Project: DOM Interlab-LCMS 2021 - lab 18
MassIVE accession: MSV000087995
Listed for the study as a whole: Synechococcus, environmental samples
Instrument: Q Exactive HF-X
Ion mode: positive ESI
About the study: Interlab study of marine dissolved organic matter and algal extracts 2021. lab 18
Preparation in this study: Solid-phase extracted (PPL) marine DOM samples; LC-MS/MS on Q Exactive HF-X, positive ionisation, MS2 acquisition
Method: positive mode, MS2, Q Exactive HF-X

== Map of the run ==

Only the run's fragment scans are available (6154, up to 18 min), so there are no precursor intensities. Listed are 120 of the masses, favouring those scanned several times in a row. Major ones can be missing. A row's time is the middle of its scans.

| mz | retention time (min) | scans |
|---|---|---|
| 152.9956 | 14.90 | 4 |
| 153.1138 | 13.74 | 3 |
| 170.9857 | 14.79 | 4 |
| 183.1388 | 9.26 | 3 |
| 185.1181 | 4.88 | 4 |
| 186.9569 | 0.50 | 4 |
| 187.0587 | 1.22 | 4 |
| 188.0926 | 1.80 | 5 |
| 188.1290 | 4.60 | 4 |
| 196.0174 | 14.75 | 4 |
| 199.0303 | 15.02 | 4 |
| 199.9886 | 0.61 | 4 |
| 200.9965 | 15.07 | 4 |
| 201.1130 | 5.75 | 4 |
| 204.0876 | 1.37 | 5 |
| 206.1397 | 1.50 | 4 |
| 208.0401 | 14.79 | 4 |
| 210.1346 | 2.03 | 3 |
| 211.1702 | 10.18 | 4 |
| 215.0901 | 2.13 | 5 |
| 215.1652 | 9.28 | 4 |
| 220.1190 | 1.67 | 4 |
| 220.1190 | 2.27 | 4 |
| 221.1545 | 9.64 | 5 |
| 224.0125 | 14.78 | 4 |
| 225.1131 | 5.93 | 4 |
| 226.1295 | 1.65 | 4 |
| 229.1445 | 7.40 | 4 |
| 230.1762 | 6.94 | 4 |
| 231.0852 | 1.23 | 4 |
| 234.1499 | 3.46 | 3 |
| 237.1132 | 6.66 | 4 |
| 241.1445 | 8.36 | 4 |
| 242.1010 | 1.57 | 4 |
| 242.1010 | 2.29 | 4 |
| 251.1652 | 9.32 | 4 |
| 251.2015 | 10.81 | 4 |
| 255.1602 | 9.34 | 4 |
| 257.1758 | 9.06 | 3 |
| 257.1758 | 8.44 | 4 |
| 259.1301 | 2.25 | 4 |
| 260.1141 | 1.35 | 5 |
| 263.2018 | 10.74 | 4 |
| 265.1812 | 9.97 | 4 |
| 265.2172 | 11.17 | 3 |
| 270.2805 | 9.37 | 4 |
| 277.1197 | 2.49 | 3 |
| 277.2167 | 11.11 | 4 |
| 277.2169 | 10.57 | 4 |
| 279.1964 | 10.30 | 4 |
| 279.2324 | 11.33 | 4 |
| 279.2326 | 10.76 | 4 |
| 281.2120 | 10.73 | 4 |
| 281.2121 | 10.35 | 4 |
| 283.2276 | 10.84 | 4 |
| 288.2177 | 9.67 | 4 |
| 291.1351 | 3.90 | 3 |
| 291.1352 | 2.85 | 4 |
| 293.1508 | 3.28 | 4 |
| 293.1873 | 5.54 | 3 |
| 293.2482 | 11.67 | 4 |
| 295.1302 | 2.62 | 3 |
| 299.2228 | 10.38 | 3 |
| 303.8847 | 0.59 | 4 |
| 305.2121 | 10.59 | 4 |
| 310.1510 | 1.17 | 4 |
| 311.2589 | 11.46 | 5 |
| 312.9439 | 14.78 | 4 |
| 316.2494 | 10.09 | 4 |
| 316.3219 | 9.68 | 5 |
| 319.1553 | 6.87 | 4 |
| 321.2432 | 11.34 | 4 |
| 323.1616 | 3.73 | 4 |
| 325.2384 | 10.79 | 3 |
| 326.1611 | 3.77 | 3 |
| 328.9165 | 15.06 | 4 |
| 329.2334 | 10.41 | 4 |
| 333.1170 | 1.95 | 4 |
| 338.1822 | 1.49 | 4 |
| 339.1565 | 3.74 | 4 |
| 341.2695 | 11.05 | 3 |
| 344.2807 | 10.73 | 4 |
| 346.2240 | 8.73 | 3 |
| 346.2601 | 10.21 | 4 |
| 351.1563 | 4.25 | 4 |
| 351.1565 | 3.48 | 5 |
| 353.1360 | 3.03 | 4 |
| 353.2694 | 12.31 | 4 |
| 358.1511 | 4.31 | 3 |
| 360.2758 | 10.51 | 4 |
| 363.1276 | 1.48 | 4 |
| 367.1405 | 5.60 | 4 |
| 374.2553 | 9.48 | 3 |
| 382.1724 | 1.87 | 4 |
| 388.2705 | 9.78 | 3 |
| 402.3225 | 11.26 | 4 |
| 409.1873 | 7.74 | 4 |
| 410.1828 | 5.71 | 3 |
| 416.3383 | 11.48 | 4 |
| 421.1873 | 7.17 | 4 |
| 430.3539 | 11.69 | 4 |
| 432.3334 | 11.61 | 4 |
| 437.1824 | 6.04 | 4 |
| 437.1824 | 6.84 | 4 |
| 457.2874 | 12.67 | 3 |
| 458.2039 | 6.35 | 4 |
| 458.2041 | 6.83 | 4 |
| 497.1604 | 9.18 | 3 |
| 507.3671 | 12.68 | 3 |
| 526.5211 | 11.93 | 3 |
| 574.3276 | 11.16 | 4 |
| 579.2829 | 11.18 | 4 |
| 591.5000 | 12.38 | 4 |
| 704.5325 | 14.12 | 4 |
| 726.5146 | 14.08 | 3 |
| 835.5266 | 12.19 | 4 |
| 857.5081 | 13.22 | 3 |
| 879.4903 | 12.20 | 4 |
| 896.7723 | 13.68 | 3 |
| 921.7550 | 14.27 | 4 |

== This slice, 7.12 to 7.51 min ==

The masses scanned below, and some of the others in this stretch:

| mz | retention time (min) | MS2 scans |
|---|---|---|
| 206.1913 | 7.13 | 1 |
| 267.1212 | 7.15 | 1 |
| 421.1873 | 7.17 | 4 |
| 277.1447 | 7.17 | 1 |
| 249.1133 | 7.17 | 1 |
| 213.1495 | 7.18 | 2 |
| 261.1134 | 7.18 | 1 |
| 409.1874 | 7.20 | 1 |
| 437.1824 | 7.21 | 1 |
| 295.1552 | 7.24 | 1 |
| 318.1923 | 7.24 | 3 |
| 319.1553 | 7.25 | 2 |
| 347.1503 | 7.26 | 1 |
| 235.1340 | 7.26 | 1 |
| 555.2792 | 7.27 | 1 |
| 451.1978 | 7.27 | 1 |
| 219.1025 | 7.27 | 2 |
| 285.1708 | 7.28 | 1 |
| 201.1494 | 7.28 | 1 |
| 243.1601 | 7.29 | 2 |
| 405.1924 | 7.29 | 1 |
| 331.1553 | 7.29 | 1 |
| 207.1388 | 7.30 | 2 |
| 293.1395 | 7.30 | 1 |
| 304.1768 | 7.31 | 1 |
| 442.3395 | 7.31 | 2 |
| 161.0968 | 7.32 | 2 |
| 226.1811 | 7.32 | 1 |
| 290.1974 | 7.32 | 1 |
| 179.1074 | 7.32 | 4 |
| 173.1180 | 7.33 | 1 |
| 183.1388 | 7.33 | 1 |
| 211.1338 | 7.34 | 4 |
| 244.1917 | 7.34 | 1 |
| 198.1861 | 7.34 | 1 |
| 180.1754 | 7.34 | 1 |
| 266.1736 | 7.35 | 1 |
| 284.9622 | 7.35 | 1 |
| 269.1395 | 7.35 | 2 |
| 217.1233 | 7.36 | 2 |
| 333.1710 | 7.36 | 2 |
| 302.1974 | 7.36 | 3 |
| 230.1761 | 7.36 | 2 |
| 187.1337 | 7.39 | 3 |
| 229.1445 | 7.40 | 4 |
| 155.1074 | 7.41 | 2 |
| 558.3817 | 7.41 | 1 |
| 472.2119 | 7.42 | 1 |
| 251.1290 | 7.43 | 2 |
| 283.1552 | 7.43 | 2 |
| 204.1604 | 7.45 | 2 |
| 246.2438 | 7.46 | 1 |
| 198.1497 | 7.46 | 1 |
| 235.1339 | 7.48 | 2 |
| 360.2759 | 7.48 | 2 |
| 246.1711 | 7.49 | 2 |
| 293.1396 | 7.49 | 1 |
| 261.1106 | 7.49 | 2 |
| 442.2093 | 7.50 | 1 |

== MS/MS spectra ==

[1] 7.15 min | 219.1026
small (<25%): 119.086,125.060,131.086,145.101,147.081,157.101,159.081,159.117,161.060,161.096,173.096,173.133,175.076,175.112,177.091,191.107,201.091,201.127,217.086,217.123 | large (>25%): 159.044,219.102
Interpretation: The ion is C13H15O3+.
Assigned peaks: 119.086 C9H11+; 125.060 C7H9O2+ (C6H6O lost); 131.086 C10H11+ (C3H4O3 lost); 145.101 C11H13+ (C2H2O3 lost); 147.081 C10H11O+ (C3H4O2 lost); 157.101 C12H13+ (CH2O3 lost); 159.044 C10H7O2+ (C3H8O lost); 159.081 C11H11O+ (C2H4O2 lost); 161.060 C10H9O2+ (C3H6O lost); 161.096 C11H13O+ (C2H2O2 lost); 173.096 C12H13O+ (CH2O2 lost); 175.076 C11H11O2+ (C2H4O lost); 175.112 C12H15O+ (CO2 lost); 177.091 C11H13O2+ (C2H2O lost); 191.107 C12H15O2+ (CO lost); 201.091 C13H13O2+ (H2O lost); 219.102 C13H15O3+ (precursor)

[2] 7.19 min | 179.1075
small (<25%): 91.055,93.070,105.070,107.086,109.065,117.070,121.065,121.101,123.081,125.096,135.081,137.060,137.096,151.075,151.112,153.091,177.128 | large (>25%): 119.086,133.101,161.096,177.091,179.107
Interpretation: The ion is C11H15O2+.
Assigned peaks: 91.055 C7H7+ (C4H8O2 lost); 93.070 C7H9+ (C4H6O2 lost); 105.070 C8H9+ (C3H6O2 lost); 107.086 C8H11+ (C3H4O2 lost); 109.065 C7H9O+ (C4H6O lost); 117.070 C9H9+ (C2H6O2 lost); 119.086 C9H11+ (C2H4O2 lost); 121.065 C8H9O+ (C3H6O lost); 123.081 C8H11O+ (C3H4O lost); 125.096 C8H13O+ (C3H2O lost); 133.101 C10H13+ (CH2O2 lost); 135.081 C9H11O+ (C2H4O lost); 137.060 C8H9O2+ (C3H6 lost); 137.096 C9H13O+ (C2H2O lost); 151.075 C9H11O2+ (C2H4 lost); 151.112 C10H15O+ (CO lost); 153.091 C9H13O2+ (C2H2 lost); 161.096 C11H13O+ (H2O lost); 179.107 C11H15O2+ (precursor)

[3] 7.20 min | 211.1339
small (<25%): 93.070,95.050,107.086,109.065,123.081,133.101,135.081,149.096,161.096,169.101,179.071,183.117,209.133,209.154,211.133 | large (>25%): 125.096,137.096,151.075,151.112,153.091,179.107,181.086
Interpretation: C12H19O3+; most likely C12H18O3 as [M+H]+. No structure assigned.
Assigned peaks: 93.070 C7H9+; 95.050 C6H7O+; 107.086 C8H11+; 109.065 C7H9O+; 123.081 C8H11O+ (C4H8O2 lost); 125.096 C8H13O+ (C4H6O2 lost); 133.101 C10H13+ (C2H6O3 lost); 135.081 C9H11O+ (C3H8O2 lost); 137.096 C9H13O+ (C3H6O2 lost); 149.096 C10H13O+ (C2H6O2 lost); 151.075 C9H11O2+ (C3H8O lost); 151.112 C10H15O+ (C2H4O2 lost); 153.091 C9H13O2+ (C3H6O lost); 161.096 C11H13O+; 179.107 C11H15O2+ (CH4O lost); 181.086 C10H13O3+ (C2H6 lost); 211.133 C12H19O3+ (precursor)

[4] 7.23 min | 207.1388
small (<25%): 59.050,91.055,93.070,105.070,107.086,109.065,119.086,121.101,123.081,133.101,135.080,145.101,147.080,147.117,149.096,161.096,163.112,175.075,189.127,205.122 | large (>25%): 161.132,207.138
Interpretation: The ion is C13H19O2+.
Assigned peaks: 59.050 C3H7O+; 91.055 C7H7+; 93.070 C7H9+; 105.070 C8H9+; 107.086 C8H11+; 109.065 C7H9O+ (C6H10O lost); 119.086 C9H11+ (C4H8O2 lost); 123.081 C8H11O+ (C5H8O lost); 133.101 C10H13+ (C3H6O2 lost); 135.080 C9H11O+ (C4H8O lost); 145.101 C11H13+ (C2H6O2 lost); 147.080 C10H11O+ (C3H8O lost); 147.117 C11H15+ (C2H4O2 lost); 149.096 C10H13O+ (C3H6O lost); 161.096 C11H13O+ (C2H6O lost); 161.132 C12H17+ (CH2O2 lost); 163.112 C11H15O+ (C2H4O lost); 189.127 C13H17O+ (H2O lost); 207.138 C13H19O2+ (precursor)

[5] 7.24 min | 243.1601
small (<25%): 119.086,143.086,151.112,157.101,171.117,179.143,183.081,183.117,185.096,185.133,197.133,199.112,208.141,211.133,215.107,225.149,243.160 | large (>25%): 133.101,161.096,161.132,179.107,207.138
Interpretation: C13H23O4+; most likely C13H22O4 as [M+H]+. No structure assigned.
Assigned peaks: 119.086 C9H11+; 133.101 C10H13+; 143.086 C11H11+; 151.112 C10H15O+ (C3H8O3 lost); 157.101 C12H13+; 161.096 C11H13O+; 161.132 C12H17+; 171.117 C13H15+; 179.107 C11H15O2+; 179.143 C12H19O+ (CH2O2 + H2O lost); 207.138 C13H19O2+ (2 H2O lost); 211.133 C12H19O3+ (CH4O lost); 225.149 C13H21O3+ (H2O lost); 243.160 C13H23O4+ (precursor)

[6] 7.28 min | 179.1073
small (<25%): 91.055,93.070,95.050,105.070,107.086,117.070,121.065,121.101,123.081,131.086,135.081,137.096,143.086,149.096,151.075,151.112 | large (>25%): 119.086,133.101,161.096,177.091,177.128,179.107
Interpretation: The ion is C11H15O2+.
Assigned peaks: 91.055 C7H7+ (C4H8O2 lost); 93.070 C7H9+ (C4H6O2 lost); 95.050 C6H7O+ (C5H8O lost); 105.070 C8H9+ (C3H6O2 lost); 107.086 C8H11+ (C3H4O2 lost); 117.070 C9H9+ (C2H6O2 lost); 119.086 C9H11+ (C2H4O2 lost); 121.065 C8H9O+ (C3H6O lost); 123.081 C8H11O+ (C3H4O lost); 131.086 C10H11+ (CH4O2 lost); 133.101 C10H13+ (CH2O2 lost); 135.081 C9H11O+ (C2H4O lost); 137.096 C9H13O+ (C2H2O lost); 143.086 C11H11+ (2 H2O lost); 149.096 C10H13O+ (CH2O lost); 151.075 C9H11O2+ (C2H4 lost); 151.112 C10H15O+ (CO lost); 161.096 C11H13O+ (H2O lost); 179.107 C11H15O2+ (precursor)

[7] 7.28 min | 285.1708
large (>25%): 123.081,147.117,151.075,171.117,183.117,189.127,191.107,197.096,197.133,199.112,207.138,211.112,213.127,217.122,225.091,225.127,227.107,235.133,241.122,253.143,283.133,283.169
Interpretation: C15H25O5+; most likely C15H24O5 as [M+H]+. No structure assigned.
Chance of each structure for C15H24O5 [M+H]+: 0.15 Dihydroartemisinin, CC1CCC2C(C)C(O)OC3OC4(C)CCC1C32OO4; 0.85 other
Assigned peaks: 123.081 C8H11O+; 147.117 C11H15+; 151.075 C9H11O2+; 171.117 C13H15+; 183.117 C14H15+; 189.127 C13H17O+; 191.107 C12H15O2+; 197.096 C14H13O+; 199.112 C14H15O+; 207.138 C13H19O2+ (C2H6O3 lost); 213.127 C15H17O+; 217.122 C14H17O2+; 235.133 C14H19O3+; 253.143 C14H21O4+ (CH4O lost)

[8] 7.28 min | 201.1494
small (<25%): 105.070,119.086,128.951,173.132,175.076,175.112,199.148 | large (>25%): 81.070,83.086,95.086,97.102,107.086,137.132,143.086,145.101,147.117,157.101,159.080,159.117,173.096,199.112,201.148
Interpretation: C11H21O3+; most likely C11H20O3 as [M+H]+. No structure assigned.
Assigned peaks: 81.070 C6H9+; 83.086 C6H11+; 95.086 C7H11+; 97.102 C7H13+; 105.070 C8H9+; 107.086 C8H11+; 119.086 C9H11+; 137.132 C10H17+ (CH2O2 + H2O lost); 147.117 C11H15+ (3 H2O lost); 201.148 C11H21O3+ (precursor)

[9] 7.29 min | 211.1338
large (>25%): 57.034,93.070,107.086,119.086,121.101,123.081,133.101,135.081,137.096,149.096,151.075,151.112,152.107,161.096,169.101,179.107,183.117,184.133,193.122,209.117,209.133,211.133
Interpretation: C12H19O3+; most likely C12H18O3 as [M+H]+. No structure assigned.
Chance of each structure for C12H18O3 [M+H]+: 0.16 Jasmonic acid, CCC=CCC1C(=O)CCC1CC(=O)O; 0.06 C=C1C2CCC(C=O)(C1(C)C)C2(O)OC; 0.03 3-methoxyundeca-4,6,9-trienoic acid, CC=CCC=CC=CC(CC(=O)O)OC; 0.03 methyl 4,8-dimethyl-9-oxonona-3,7-dienoate, COC(=O)CC=C(C)CCC=C(C)C=O; 0.72 other
Assigned peaks: 57.034 C3H5O+; 93.070 C7H9+; 107.086 C8H11+; 119.086 C9H11+ (C3H8O3 lost); 123.081 C8H11O+ (C4H8O2 lost); 133.101 C10H13+ (C2H6O3 lost); 135.081 C9H11O+ (C3H8O2 lost); 137.096 C9H13O+ (C3H6O2 lost); 149.096 C10H13O+ (C2H6O2 lost); 151.075 C9H11O2+ (C3H8O lost); 151.112 C10H15O+ (C2H4O2 lost); 161.096 C11H13O+; 179.107 C11H15O2+ (CH4O lost); 193.122 C12H17O2+ (H2O lost); 211.133 C12H19O3+ (precursor)

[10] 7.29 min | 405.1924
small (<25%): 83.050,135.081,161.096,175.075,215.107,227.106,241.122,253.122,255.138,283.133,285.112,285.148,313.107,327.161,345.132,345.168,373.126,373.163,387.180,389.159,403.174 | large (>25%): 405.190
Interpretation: The ion is C22H29O7+.
Assigned peaks: 83.050 C5H7O+; 135.081 C9H11O+; 161.096 C11H13O+; 175.075 C11H11O2+; 215.107 C14H15O2+; 227.106 C15H15O2+; 241.122 C16H17O2+; 253.122 C17H17O2+; 255.138 C17H19O2+; 283.133 C18H19O3+; 285.112 C17H17O4+; 285.148 C18H21O3+; 327.161 C20H23O4+ (C2H6O3 lost); 345.168 C20H25O5+ (C2H4O2 lost); 387.180 C22H27O6+ (H2O lost); 389.159 C21H25O7+ (CH4 lost); 405.190 C22H29O7+ (precursor)

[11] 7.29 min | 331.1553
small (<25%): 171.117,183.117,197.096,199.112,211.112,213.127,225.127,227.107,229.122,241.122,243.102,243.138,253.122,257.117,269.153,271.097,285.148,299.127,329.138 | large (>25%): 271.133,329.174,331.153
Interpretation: The ion is C19H23O5+. Possibly formed in the source.
Assigned peaks: 171.117 C13H15+; 183.117 C14H15+; 197.096 C14H13O+; 199.112 C14H15O+; 211.112 C15H15O+; 213.127 C15H17O+; 225.127 C16H17O+; 227.107 C15H15O2+; 229.122 C15H17O2+; 241.122 C16H17O2+ (C3H6O3 lost); 243.102 C15H15O3+ (C4H8O2 lost); 243.138 C16H19O2+ (C3H4O3 lost); 253.122 C17H17O2+ (C2H6O3 lost); 257.117 C16H17O3+ (C3H6O2 lost); 269.153 C18H21O2+ (CH2O3 lost); 271.097 C16H15O4+ (C3H8O lost); 271.133 C17H19O3+ (C2H4O2 lost); 285.148 C18H21O3+ (CH2O2 lost); 299.127 C18H19O4+ (CH4O lost); 331.153 C19H23O5+ (precursor)

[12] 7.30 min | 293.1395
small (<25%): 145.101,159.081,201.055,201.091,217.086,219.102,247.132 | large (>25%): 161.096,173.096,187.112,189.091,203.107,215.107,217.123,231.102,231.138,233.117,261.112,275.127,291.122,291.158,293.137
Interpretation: C16H21O5+; most likely C16H20O5 as [M+H]+. No structure assigned.
Assigned peaks: 145.101 C11H13+; 159.081 C11H11O+; 161.096 C11H13O+; 173.096 C12H13O+; 187.112 C13H15O+; 189.091 C12H13O2+; 201.091 C13H13O2+ (C3H8O3 lost); 203.107 C13H15O2+ (C3H6O3 lost); 215.107 C14H15O2+ (C2H6O3 lost); 217.086 C13H13O3+ (C3H8O2 lost); 217.123 C14H17O2+ (C2H4O3 lost); 219.102 C13H15O3+ (C3H6O2 lost); 231.102 C14H15O3+ (C2H6O2 lost); 231.138 C15H19O2+ (CH2O3 lost); 233.117 C14H17O3+ (C2H4O2 lost); 247.132 C15H19O3+ (CH2O2 lost); 261.112 C15H17O4+ (CH4O lost); 275.127 C16H19O4+ (H2O lost); 293.137 C16H21O5+ (precursor)

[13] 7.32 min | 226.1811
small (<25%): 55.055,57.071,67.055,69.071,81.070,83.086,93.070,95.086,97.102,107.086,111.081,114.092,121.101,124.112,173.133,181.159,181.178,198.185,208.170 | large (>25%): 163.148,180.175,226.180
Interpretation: The ion is C13H24NO2+.
Assigned peaks: 55.055 C4H7+; 57.071 C4H9+; 67.055 C5H7+; 69.071 C5H9+; 81.070 C6H9+; 83.086 C6H11+; 93.070 C7H9+; 95.086 C7H11+; 97.102 C7H13+; 107.086 C8H11+; 111.081 C7H11O+; 114.092 C6H12NO+; 124.112 C8H14N+; 163.148 C12H19+ (CH5NO2 lost); 173.133 C13H17+ (2 H2O + NH3 lost); 180.175 C12H22N+ (CH2O2 lost); 181.159 C12H21O+ (CH3NO lost); 198.185 C12H24NO+ (CO lost); 208.170 C13H22NO+ (H2O lost); 226.180 C13H24NO2+ (precursor)

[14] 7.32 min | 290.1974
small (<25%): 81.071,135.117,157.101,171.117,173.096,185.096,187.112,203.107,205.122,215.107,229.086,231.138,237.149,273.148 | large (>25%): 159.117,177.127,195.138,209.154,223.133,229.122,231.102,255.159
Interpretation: C14H28NO5+; most likely C14H24O5 as [M+NH4]+. No structure assigned.
Assigned peaks: 81.071 C6H9+; 135.117 C10H15+; 157.101 C12H13+; 159.117 C12H15+; 171.117 C13H15+; 173.096 C12H13O+; 177.127 C12H17O+; 187.112 C13H15O+; 195.138 C12H19O2+; 205.122 C13H17O2+; 209.154 C13H21O2+; 223.133 C13H19O3+; 237.149 C14H21O3+ (2 H2O + NH3 lost); 255.159 C14H23O4+ (H2O + NH3 lost)

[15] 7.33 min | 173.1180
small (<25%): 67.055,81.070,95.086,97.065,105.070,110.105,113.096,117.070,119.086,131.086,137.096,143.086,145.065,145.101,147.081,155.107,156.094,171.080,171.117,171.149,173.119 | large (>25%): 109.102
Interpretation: The ion is C9H17O3+.
Assigned peaks: 67.055 C5H7+; 95.086 C7H11+ (C2H6O3 lost); 109.102 C8H13+ (CH2O2 + H2O lost); 137.096 C9H13O+ (2 H2O lost); 173.119 C9H17O3+ (precursor)

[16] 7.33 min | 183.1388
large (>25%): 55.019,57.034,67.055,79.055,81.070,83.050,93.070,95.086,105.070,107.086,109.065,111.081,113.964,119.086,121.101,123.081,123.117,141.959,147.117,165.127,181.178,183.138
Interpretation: The ion is C11H19O2+.
Assigned peaks: 55.019 C3H3O+; 57.034 C3H5O+; 67.055 C5H7+; 79.055 C6H7+; 81.070 C6H9+; 83.050 C5H7O+; 93.070 C7H9+ (C4H10O2 lost); 95.086 C7H11+ (C4H8O2 lost); 105.070 C8H9+; 107.086 C8H11+ (C3H8O2 lost); 109.065 C7H9O+ (C4H10O lost); 111.081 C7H11O+ (C4H8O lost); 119.086 C9H11+; 123.081 C8H11O+ (C3H8O lost); 123.117 C9H15+ (C2H4O2 lost); 147.117 C11H15+ (2 H2O lost); 165.127 C11H17O+ (H2O lost); 183.138 C11H19O2+ (precursor)

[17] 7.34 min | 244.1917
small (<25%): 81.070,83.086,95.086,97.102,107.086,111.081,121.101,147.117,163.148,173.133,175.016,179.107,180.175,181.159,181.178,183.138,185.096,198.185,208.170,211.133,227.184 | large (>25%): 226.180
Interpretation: C13H26NO3+; most likely C13H25NO3 as [M+H]+. No structure assigned.
Chance of each structure for C13H25NO3 [M+H]+: 0.21 13-amino-13-oxotridecanoic acid, NC(=O)CCCCCCCCCCCC(=O)O (in silico); 0.79 other
Assigned peaks: 81.070 C6H9+; 83.086 C6H11+; 95.086 C7H11+; 107.086 C8H11+; 111.081 C7H11O+; 163.148 C12H19+; 173.133 C13H17+; 180.175 C12H22N+ (CH2O2 + H2O lost); 181.159 C12H21O+ (CH5NO2 lost); 183.138 C11H19O2+ (C2H7NO lost); 198.185 C12H24NO+ (CH2O2 lost); 208.170 C13H22NO+ (2 H2O lost); 226.180 C13H24NO2+ (H2O lost)

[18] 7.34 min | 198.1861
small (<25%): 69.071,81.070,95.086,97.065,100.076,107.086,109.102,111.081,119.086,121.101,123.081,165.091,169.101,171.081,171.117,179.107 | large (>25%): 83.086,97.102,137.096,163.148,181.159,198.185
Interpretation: The ion is C12H24NO+.
Chance of each structure: 0.19 3-hydroxydodecanamide, CCCCCCCCCC(O)CC(N)=O as [M+H-H2O]+; 0.03 CCCCC(C)C=C(C)CCC(N)=O as [M+H]+ (in silico); 0.78 other
Assigned peaks: 69.071 C5H9+; 81.070 C6H9+; 83.086 C6H11+; 95.086 C7H11+; 97.065 C6H9O+; 97.102 C7H13+; 100.076 C5H10NO+ (C7H14 lost); 107.086 C8H11+; 109.102 C8H13+ (C4H11NO lost); 111.081 C7H11O+ (C5H13N lost); 163.148 C12H19+ (H2O + NH3 lost); 181.159 C12H21O+ (NH3 lost); 198.185 C12H24NO+ (precursor)

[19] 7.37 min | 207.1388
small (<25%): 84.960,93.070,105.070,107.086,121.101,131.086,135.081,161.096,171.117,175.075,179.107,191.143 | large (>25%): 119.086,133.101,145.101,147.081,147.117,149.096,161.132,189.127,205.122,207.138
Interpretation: The ion is C13H19O2+.
Assigned peaks: 93.070 C7H9+; 105.070 C8H9+; 107.086 C8H11+; 119.086 C9H11+ (C4H8O2 lost); 131.086 C10H11+ (C3H8O2 lost); 133.101 C10H13+ (C3H6O2 lost); 135.081 C9H11O+ (C4H8O lost); 145.101 C11H13+ (C2H6O2 lost); 147.081 C10H11O+ (C3H8O lost); 147.117 C11H15+ (C2H4O2 lost); 149.096 C10H13O+ (C3H6O lost); 161.096 C11H13O+ (C2H6O lost); 161.132 C12H17+ (CH2O2 lost); 171.117 C13H15+ (2 H2O lost); 179.107 C11H15O2+ (C2H4 lost); 189.127 C13H17O+ (H2O lost); 207.138 C13H19O2+ (precursor)

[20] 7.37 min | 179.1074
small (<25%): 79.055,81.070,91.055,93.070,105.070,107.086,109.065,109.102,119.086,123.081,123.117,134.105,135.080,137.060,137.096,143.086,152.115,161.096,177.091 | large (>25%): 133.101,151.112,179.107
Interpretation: The ion is C11H15O2+.
Assigned peaks: 81.070 C6H9+ (C5H6O2 lost); 91.055 C7H7+ (C4H8O2 lost); 93.070 C7H9+ (C4H6O2 lost); 105.070 C8H9+ (C3H6O2 lost); 107.086 C8H11+ (C3H4O2 lost); 119.086 C9H11+ (C2H4O2 lost); 123.081 C8H11O+ (C3H4O lost); 133.101 C10H13+ (CH2O2 lost); 135.080 C9H11O+ (C2H4O lost); 137.096 C9H13O+ (C2H2O lost); 151.112 C10H15O+ (CO lost); 161.096 C11H13O+ (H2O lost); 179.107 C11H15O2+ (precursor)

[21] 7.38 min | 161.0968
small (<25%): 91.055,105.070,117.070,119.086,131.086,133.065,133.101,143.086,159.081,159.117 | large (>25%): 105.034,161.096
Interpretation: The ion is C11H13O+.
Assigned peaks: 91.055 C7H7+ (C4H6O lost); 105.034 C7H5O+ (C4H8 lost); 105.070 C8H9+ (C3H4O lost); 119.086 C9H11+ (C2H2O lost); 131.086 C10H11+ (CH2O lost); 133.065 C9H9O+ (C2H4 lost); 133.101 C10H13+ (CO lost); 143.086 C11H11+ (H2O lost); 161.096 C11H13O+ (precursor)

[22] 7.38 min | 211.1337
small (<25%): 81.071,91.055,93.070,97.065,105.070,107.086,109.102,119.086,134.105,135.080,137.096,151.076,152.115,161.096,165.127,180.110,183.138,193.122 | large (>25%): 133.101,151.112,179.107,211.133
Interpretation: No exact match. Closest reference: Methyl jasmonate, CCC=CCC1C(=O)CCC1CC(=O)OC ([M+H]+ 225.1485), shifted by -14.0157 (-CH2). So [M+H]+ of C12H18O3. Reads as one CH2 fewer (demethylated form or lower homolog). Treat the relationship as a lead only.
Assigned peaks: 81.071 C6H9+; 91.055 C7H7+; 93.070 C7H9+; 97.065 C6H9O+; 105.070 C8H9+; 107.086 C8H11+; 109.102 C8H13+; 119.086 C9H11+ (C3H8O3 lost); 133.101 C10H13+ (C2H6O3 lost); 135.080 C9H11O+ (C3H8O2 lost); 137.096 C9H13O+ (C3H6O2 lost); 151.076 C9H11O2+ (C3H8O lost); 151.112 C10H15O+ (C2H4O2 lost); 161.096 C11H13O+; 165.127 C11H17O+ (CH2O2 lost); 179.107 C11H15O2+ (CH4O lost); 193.122 C12H17O2+ (H2O lost); 211.133 C12H19O3+ (precursor)

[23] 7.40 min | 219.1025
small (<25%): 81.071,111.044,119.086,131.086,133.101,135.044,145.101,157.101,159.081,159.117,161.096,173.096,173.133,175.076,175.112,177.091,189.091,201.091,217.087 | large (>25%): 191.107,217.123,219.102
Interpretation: The ion is C13H15O3+.
Assigned peaks: 81.071 C6H9+; 111.044 C6H7O2+; 119.086 C9H11+; 131.086 C10H11+ (C3H4O3 lost); 133.101 C10H13+ (C3H2O3 lost); 135.044 C8H7O2+ (C5H8O lost); 145.101 C11H13+ (C2H2O3 lost); 157.101 C12H13+ (CH2O3 lost); 159.081 C11H11O+ (C2H4O2 lost); 161.096 C11H13O+ (C2H2O2 lost); 173.096 C12H13O+ (CH2O2 lost); 175.076 C11H11O2+ (C2H4O lost); 175.112 C12H15O+ (CO2 lost); 177.091 C11H13O2+ (C2H2O lost); 189.091 C12H13O2+ (CH2O lost); 191.107 C12H15O2+ (CO lost); 201.091 C13H13O2+ (H2O lost); 219.102 C13H15O3+ (precursor)

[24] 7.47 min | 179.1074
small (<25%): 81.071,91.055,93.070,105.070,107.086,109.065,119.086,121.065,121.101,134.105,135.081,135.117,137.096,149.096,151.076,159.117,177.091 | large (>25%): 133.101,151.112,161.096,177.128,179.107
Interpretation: The ion is C11H15O2+.
Assigned peaks: 81.071 C6H9+ (C5H6O2 lost); 91.055 C7H7+ (C4H8O2 lost); 93.070 C7H9+ (C4H6O2 lost); 105.070 C8H9+ (C3H6O2 lost); 107.086 C8H11+ (C3H4O2 lost); 109.065 C7H9O+ (C4H6O lost); 119.086 C9H11+ (C2H4O2 lost); 121.065 C8H9O+ (C3H6O lost); 133.101 C10H13+ (CH2O2 lost); 135.081 C9H11O+ (C2H4O lost); 135.117 C10H15+ (CO2 lost); 137.096 C9H13O+ (C2H2O lost); 149.096 C10H13O+ (CH2O lost); 151.076 C9H11O2+ (C2H4 lost); 151.112 C10H15O+ (CO lost); 161.096 C11H13O+ (H2O lost); 179.107 C11H15O2+ (precursor)

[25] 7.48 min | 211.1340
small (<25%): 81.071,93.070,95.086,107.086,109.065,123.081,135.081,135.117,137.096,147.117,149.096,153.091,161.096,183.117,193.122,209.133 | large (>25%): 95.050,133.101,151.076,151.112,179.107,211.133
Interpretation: The ion is C12H19O3+.
Assigned peaks: 81.071 C6H9+; 93.070 C7H9+; 95.050 C6H7O+; 95.086 C7H11+; 107.086 C8H11+; 109.065 C7H9O+; 123.081 C8H11O+ (C4H8O2 lost); 133.101 C10H13+ (C2H6O3 lost); 135.081 C9H11O+ (C3H8O2 lost); 135.117 C10H15+ (C2H4O3 lost); 137.096 C9H13O+ (C3H6O2 lost); 147.117 C11H15+ (CH2O2 + H2O lost); 149.096 C10H13O+ (C2H6O2 lost); 151.076 C9H11O2+ (C3H8O lost); 151.112 C10H15O+ (C2H4O2 lost); 153.091 C9H13O2+ (C3H6O lost); 161.096 C11H13O+; 179.107 C11H15O2+ (CH4O lost); 193.122 C12H17O2+ (H2O lost); 211.133 C12H19O3+ (precursor)

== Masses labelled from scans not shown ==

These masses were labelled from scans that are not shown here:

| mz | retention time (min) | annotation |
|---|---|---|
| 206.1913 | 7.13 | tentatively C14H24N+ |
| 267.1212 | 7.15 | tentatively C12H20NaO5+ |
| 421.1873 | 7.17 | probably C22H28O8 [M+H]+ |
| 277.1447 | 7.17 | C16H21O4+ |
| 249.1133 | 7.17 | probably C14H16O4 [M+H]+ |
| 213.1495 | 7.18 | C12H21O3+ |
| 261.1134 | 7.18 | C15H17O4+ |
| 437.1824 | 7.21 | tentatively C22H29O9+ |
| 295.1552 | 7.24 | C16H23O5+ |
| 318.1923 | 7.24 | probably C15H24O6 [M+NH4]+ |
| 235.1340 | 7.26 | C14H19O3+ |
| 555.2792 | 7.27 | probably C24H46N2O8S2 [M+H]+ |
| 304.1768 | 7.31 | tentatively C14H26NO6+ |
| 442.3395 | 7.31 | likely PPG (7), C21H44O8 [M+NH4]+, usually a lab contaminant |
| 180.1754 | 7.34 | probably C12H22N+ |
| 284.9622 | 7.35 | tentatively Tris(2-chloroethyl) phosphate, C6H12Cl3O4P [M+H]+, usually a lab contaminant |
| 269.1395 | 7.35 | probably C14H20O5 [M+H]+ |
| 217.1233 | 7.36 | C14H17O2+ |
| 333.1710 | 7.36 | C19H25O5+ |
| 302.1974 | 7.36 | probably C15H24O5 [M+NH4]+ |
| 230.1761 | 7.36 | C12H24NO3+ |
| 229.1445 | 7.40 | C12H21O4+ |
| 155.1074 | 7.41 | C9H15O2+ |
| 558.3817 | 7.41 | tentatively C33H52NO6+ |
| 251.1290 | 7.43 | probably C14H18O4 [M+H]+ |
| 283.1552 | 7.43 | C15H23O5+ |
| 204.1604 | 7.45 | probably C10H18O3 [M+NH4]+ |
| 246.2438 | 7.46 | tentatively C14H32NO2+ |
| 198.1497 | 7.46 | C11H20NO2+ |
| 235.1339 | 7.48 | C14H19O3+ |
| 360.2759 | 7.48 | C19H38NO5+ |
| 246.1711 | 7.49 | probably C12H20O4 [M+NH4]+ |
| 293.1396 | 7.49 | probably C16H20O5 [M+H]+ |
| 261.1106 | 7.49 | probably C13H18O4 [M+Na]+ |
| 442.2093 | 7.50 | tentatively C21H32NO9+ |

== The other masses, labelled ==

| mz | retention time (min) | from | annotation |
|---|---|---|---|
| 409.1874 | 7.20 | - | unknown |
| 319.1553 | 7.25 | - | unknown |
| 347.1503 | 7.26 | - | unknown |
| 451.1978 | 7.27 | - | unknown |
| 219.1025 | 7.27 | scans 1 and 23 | C13H15O3+ |
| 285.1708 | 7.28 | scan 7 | probably C15H24O5 [M+H]+ |
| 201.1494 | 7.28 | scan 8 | probably C11H20O3 [M+H]+ |
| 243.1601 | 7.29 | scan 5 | probably C13H22O4 [M+H]+ |
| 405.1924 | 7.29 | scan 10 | C22H29O7+ |
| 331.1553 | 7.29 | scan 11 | C19H23O5+ |
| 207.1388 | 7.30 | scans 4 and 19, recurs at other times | C13H19O2+ (perhaps background, or a peak's tail) |
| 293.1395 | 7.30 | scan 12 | probably C16H20O5 [M+H]+ |
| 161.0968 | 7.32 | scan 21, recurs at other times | C11H13O+ (perhaps background, or a peak's tail) |
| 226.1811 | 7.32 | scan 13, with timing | probably [M+H-H2O]+ of the molecule that gives 244.1917 (C13H25NO3) |
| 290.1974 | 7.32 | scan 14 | probably C14H24O5 [M+NH4]+ |
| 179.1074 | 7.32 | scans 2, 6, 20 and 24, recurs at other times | C11H15O2+ (perhaps background, or a peak's tail) |
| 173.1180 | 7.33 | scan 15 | C9H17O3+ |
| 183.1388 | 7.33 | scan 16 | C11H19O2+ |
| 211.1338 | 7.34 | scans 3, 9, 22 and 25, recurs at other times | probably C12H18O3 [M+H]+ (perhaps background, or a peak's tail) |
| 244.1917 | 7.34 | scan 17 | probably C13H25NO3 [M+H]+ |
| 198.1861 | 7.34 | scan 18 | C12H24NO+ |
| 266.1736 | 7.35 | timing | probably [M+Na]+ of the molecule that gives 244.1917 (C13H25NO3) |
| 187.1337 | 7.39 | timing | probably [M+H]+ of the molecule that gives 204.1604 (C10H18O3) |
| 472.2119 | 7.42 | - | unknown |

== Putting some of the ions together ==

- At 7.34 min, 3 masses probably come from one molecule, C13H25NO3: 244.1917 [M+H]+, 266.1736 [M+Na]+ and 226.1811 [M+H-H2O]+.
- At 7.45 min, 2 masses probably come from one molecule, C10H18O3: 204.1604 [M+NH4]+ and 187.1337 [M+H]+.